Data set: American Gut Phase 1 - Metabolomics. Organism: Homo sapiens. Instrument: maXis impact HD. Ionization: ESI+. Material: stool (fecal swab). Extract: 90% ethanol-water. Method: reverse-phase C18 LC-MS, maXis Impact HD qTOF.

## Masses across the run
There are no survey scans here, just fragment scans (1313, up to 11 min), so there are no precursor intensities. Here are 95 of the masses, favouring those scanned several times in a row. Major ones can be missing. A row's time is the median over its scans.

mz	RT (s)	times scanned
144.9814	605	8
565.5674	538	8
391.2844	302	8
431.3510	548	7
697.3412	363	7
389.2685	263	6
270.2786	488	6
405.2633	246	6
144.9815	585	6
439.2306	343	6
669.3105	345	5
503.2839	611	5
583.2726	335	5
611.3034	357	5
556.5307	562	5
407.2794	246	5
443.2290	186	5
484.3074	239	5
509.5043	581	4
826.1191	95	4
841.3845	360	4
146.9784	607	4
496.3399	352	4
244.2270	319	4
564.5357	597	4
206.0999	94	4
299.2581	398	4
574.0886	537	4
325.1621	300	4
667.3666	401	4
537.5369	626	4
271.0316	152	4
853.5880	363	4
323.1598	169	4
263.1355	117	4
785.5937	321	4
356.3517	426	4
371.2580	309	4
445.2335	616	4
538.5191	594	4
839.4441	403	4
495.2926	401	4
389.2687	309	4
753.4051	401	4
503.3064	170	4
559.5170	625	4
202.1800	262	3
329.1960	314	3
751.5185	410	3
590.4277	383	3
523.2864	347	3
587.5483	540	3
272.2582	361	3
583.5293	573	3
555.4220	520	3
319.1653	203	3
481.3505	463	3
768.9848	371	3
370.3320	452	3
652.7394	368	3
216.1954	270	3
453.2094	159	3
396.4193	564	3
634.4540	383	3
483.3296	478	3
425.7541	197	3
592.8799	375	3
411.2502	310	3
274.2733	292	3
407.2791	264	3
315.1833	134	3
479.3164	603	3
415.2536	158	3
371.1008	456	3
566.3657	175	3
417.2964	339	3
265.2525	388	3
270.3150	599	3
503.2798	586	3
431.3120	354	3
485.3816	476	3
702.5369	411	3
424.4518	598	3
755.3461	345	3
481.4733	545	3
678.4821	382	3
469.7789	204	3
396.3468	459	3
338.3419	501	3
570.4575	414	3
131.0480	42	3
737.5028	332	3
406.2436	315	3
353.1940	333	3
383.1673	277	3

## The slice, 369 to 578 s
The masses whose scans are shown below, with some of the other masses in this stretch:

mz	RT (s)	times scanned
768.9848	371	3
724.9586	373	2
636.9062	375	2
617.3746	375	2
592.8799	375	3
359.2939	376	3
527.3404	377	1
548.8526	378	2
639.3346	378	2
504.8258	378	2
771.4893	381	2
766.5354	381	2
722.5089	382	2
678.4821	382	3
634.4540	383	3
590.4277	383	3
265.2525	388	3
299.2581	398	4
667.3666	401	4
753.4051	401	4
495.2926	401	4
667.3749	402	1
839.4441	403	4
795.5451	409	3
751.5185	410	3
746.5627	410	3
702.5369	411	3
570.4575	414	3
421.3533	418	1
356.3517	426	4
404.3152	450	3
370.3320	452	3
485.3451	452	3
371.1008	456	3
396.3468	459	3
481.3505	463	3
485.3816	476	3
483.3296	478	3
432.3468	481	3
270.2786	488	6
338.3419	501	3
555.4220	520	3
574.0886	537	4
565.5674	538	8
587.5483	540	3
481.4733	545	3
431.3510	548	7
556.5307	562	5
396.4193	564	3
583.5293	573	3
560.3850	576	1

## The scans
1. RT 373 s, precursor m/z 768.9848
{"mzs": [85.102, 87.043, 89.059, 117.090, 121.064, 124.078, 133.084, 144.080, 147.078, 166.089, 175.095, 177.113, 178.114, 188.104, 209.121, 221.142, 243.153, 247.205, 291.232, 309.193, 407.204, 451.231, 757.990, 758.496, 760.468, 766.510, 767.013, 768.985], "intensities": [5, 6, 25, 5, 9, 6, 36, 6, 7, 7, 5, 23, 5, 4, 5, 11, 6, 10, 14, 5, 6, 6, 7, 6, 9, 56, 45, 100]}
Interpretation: Fragments with one fitting formula: 144.080 C10H10N+, 117.090 C6H13O2+, 89.059 C4H9O2+, 87.043 C4H7O2+. Commonly read as 89.059 (polyethylene glycol unit), though other structures fit. No confident formula. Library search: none.

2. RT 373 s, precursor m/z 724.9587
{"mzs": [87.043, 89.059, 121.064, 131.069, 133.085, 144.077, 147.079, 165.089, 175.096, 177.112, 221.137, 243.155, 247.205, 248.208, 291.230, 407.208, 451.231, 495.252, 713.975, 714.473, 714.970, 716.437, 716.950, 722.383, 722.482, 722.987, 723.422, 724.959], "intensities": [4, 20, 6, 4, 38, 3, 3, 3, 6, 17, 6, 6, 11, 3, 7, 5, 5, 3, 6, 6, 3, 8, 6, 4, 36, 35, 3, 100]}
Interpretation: Fragments with one fitting formula: 121.064 C8H9O+, 89.059 C4H9O2+, 87.043 C4H7O2+. Commonly read as 89.059 (polyethylene glycol unit), though other structures fit. No confident formula. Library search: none.

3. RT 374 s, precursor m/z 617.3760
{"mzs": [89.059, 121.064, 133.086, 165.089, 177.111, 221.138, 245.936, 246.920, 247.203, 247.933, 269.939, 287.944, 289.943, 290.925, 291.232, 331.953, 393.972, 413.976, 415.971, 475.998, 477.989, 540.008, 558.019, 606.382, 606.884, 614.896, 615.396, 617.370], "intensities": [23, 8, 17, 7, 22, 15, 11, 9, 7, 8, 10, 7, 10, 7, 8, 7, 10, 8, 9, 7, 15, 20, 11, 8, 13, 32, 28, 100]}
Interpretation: Fragments with one fitting formula: 133.086 C6H13O3+, 121.064 C8H9O+, 89.059 C4H9O2+. Commonly read as 133.086 (polyethylene glycol unit), 89.059 (polyethylene glycol unit), though other structures fit. No confident formula. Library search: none.

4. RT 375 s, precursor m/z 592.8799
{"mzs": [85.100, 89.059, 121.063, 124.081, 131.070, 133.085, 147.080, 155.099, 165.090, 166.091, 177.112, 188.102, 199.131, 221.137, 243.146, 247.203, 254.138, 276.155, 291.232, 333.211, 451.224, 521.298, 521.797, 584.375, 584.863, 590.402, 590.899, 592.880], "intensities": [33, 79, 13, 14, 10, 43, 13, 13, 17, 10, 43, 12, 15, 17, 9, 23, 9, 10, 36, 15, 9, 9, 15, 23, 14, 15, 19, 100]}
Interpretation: Fragments with one fitting formula: 165.090 C10H13O2+, 89.059 C4H9O2+. Commonly read as 89.059 (polyethylene glycol unit), though other structures fit. No confident formula. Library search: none.

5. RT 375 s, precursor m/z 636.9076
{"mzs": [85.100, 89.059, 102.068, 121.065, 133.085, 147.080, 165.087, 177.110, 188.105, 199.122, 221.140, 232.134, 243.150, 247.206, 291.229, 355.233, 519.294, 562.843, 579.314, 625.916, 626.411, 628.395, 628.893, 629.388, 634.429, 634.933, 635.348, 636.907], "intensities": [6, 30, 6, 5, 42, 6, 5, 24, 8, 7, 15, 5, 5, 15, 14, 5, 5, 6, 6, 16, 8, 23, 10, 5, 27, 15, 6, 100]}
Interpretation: Fragments with one fitting formula: 133.085 C6H13O3+, 121.065 C8H9O+, 89.059 C4H9O2+, 85.100 C6H13+. Commonly read as 133.085 (polyethylene glycol unit), 89.059 (polyethylene glycol unit), though other structures fit. No confident formula. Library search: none.

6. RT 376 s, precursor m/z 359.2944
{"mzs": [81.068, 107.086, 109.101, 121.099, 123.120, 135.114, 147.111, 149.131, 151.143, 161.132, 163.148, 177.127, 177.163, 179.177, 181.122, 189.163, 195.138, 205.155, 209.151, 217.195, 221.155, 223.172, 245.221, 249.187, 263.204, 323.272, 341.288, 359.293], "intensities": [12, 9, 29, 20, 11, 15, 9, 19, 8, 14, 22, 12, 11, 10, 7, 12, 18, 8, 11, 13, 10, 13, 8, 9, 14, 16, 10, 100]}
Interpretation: Ion formula C24H39O2+; adduct and structure open. This scan alone may not settle the call.

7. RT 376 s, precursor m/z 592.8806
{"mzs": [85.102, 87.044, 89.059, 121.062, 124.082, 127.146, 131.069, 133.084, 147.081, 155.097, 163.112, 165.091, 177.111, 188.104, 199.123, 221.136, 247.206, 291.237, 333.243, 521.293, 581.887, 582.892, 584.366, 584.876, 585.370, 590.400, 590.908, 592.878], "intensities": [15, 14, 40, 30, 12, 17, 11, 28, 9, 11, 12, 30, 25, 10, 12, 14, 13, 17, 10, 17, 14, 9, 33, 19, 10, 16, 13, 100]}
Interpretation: Fragments with one fitting formula: 89.059 C4H9O2+, 87.044 C4H7O2+. Commonly read as 89.059 (polyethylene glycol unit), though other structures fit. No confident formula. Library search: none.

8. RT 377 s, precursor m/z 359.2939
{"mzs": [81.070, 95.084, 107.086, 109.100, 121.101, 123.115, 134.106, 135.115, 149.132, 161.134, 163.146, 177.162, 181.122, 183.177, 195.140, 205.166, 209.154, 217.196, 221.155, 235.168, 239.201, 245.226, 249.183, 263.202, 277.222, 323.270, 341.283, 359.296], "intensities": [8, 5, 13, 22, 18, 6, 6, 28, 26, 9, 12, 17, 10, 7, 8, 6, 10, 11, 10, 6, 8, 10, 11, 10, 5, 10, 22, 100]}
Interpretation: Precursor loses 2 H2O to 323.270. Tentative formulas, best first: C24H39O2+ 0.89. If C24H39O2+: assigned ions: 341.283 C24H37O+, 323.270 C24H35+, 249.183 C16H25O2+, 245.226 C18H29+, 235.168 C15H23O2+, 149.132 C11H17+, 135.115 C10H15+, 121.101 C9H13+, 109.100 C8H13+, 95.084 C7H11+, 81.070 C6H9+. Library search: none.

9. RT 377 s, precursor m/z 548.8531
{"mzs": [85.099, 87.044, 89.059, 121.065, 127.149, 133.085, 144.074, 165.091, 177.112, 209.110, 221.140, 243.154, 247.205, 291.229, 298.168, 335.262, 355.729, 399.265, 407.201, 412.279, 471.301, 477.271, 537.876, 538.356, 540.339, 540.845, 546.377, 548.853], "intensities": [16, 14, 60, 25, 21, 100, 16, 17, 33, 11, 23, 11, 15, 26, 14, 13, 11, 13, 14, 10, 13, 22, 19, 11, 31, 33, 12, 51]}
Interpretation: Fragments with one fitting formula: 133.085 C6H13O3+, 121.065 C8H9O+, 89.059 C4H9O2+, 87.044 C4H7O2+. Commonly read as 133.085 (polyethylene glycol unit), 89.059 (polyethylene glycol unit), though other structures fit. No confident formula. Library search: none.

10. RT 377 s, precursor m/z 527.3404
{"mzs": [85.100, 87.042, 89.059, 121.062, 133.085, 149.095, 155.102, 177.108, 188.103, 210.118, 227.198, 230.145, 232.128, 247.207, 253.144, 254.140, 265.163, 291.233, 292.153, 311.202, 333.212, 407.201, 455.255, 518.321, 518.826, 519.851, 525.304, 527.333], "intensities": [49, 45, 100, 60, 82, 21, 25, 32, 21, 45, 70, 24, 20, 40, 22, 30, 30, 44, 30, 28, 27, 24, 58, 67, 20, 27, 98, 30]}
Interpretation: Fragments with one fitting formula: 149.095 C10H13O+, 133.085 C6H13O3+, 89.059 C4H9O2+, 85.100 C6H13+. Commonly read as 133.085 (polyethylene glycol unit), 89.059 (polyethylene glycol unit), though other structures fit. No confident formula. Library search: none.

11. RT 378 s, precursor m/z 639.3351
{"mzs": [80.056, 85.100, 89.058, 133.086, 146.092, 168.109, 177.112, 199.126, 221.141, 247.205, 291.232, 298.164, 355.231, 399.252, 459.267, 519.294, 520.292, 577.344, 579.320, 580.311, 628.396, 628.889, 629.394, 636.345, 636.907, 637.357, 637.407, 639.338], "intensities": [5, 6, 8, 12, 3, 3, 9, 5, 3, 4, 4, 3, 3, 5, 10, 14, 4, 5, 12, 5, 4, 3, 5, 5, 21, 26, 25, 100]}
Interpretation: Fragments with one fitting formula: 85.100 C6H13+. No confident formula. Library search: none.

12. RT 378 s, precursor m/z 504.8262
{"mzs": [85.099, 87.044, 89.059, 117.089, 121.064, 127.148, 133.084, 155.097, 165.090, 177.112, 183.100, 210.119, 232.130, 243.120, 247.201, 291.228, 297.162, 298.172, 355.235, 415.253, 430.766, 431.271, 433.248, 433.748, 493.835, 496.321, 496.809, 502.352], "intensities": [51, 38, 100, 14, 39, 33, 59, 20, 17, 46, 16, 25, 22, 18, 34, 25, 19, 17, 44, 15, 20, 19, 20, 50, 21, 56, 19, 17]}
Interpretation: Fragments with one fitting formula: 127.148 C9H19+, 121.064 C8H9O+, 89.059 C4H9O2+, 87.044 C4H7O2+. Commonly read as 89.059 (polyethylene glycol unit), though other structures fit. No confident formula. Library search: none.

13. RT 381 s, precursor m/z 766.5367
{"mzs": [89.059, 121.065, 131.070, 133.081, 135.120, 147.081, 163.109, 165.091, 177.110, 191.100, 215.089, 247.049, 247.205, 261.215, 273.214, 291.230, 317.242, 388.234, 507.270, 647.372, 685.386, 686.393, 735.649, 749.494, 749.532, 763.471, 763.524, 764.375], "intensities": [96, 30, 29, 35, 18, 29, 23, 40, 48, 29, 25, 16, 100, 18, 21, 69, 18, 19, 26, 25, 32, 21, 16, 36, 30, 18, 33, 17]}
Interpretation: Fragments with one fitting formula: 131.070 C6H11O3+, 89.059 C4H9O2+. Commonly read as 89.059 (polyethylene glycol unit), though other structures fit. No confident formula. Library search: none.

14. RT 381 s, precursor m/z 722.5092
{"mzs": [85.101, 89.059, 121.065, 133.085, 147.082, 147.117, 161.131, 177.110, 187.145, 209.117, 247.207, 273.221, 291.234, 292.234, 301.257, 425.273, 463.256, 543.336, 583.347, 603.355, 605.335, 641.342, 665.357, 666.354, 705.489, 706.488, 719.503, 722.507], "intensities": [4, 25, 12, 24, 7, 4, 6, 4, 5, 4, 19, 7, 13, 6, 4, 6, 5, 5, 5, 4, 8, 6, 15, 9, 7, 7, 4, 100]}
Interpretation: Fragments with one fitting formula: 133.085 C6H13O3+, 89.059 C4H9O2+, 85.101 C6H13+. Commonly read as 133.085 (polyethylene glycol unit), 89.059 (polyethylene glycol unit), though other structures fit. No confident formula. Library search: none.

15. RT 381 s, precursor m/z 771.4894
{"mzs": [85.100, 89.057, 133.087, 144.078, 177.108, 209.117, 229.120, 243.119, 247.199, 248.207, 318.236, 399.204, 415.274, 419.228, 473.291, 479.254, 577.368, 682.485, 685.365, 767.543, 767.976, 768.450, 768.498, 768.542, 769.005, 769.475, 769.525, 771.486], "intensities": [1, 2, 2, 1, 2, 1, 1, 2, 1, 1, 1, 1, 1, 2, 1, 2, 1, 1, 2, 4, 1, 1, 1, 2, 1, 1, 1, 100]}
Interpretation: Ion formula probably C39H72NaO13+. This scan alone may not settle the call.

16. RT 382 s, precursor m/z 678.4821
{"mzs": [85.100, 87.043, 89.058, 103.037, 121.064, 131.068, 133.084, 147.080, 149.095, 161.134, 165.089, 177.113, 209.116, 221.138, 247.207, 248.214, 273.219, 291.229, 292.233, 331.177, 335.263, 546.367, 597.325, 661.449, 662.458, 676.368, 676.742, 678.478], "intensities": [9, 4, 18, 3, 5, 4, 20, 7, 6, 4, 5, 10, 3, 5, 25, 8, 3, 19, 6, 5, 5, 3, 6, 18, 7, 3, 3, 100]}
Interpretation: Ion formula probably C35H68NO11+. Confidence 0.78.
Peaks: 85.100 C6H13+; 87.043 C4H7O2+; 121.064 C8H9O+; 131.068 C6H11O3+; 133.084 C6H13O3+; 147.080 C10H11O+; 149.095 C10H13O+; 165.089 C10H13O2+; 177.113 C11H15NO+•; 209.116 C12H17O3+; 221.138 C10H21O5+; 273.219 C19H29O+; 291.229 C19H31O2+; 661.449 C35H65O11+ loss of NH3; 678.478 C35H68NO11+ (precursor)

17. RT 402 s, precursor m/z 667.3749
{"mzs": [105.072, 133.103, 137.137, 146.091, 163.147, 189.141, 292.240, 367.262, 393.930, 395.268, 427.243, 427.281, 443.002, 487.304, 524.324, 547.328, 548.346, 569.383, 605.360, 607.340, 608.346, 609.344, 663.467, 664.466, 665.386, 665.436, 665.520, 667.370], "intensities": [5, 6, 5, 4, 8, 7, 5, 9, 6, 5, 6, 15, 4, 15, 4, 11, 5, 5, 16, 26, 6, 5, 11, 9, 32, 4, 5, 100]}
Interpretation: Fragments with one fitting formula: 163.147 C12H19+, 146.091 C5H12N3O2+. No confident formula. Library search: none.

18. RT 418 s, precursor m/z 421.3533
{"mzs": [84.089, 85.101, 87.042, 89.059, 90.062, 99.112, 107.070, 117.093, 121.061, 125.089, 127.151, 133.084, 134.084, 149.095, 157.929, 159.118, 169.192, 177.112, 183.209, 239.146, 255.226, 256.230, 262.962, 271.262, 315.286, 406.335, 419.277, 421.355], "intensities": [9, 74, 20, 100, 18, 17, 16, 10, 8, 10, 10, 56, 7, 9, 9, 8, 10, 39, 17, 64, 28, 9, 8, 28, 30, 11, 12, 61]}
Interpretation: Fragments with one fitting formula: 107.070 C4H11O3+, 89.059 C4H9O2+, 85.101 C6H13+. Commonly read as 89.059 (polyethylene glycol unit), though other structures fit. No confident formula. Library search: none.

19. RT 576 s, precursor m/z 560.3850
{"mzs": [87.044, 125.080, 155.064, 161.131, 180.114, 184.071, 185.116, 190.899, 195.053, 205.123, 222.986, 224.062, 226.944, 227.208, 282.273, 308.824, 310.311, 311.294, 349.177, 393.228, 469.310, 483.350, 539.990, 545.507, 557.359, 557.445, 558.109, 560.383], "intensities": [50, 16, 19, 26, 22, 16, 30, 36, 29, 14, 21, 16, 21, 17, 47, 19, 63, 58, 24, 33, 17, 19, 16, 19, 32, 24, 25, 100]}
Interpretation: Fragments with one fitting formula: 161.131 C12H17+, 87.044 C4H7O2+. No confident formula. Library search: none.

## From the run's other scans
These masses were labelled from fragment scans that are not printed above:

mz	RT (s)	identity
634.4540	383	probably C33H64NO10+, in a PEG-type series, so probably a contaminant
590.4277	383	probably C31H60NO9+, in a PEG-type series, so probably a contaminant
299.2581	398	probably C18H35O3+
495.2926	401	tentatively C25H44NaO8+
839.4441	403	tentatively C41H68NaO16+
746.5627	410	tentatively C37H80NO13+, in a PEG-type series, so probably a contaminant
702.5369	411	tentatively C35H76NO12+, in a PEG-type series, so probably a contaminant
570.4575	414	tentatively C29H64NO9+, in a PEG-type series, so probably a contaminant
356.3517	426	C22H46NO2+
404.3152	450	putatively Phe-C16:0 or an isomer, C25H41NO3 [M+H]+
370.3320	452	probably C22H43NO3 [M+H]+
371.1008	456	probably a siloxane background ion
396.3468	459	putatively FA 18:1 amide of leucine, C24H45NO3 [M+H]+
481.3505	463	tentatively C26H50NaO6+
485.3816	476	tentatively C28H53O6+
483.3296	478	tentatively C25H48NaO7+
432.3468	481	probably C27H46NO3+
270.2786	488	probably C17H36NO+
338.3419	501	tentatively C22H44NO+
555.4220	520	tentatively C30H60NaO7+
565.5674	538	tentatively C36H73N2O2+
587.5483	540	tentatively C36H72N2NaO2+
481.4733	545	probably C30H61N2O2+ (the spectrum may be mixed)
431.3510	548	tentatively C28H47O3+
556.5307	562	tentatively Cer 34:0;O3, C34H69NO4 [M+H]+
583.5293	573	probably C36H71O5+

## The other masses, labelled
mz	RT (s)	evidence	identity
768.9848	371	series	likely a PEG-type polymer or detergent, in a series 44.026 Da apart in neutral mass
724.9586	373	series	likely a PEG-type polymer or detergent, in a series 44.026 Da apart in neutral mass
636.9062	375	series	likely a PEG-type polymer or detergent, in a series 44.026 Da apart in neutral mass
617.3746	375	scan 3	unknown
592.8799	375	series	likely a PEG-type polymer or detergent, in a series 44.026 Da apart in neutral mass
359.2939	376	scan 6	probably C24H39O2+
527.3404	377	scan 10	unknown
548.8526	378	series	likely a PEG-type polymer or detergent, in a series 44.026 Da apart in neutral mass
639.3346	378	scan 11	unknown
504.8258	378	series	likely a PEG-type polymer or detergent, in a series 44.026 Da apart in neutral mass
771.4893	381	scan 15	tentatively C39H72NaO13+
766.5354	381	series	likely a PEG-type polymer or detergent, in a series 44.026 Da apart in neutral mass
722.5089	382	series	likely a PEG-type polymer or detergent, in a series 44.026 Da apart in neutral mass
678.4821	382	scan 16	tentatively C35H68NO11+, in a PEG-type series, so probably a contaminant
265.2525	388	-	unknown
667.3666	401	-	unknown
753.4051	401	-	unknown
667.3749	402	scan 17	unknown
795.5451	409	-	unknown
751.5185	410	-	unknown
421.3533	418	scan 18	unknown
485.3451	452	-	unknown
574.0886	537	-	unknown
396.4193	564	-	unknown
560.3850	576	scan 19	unknown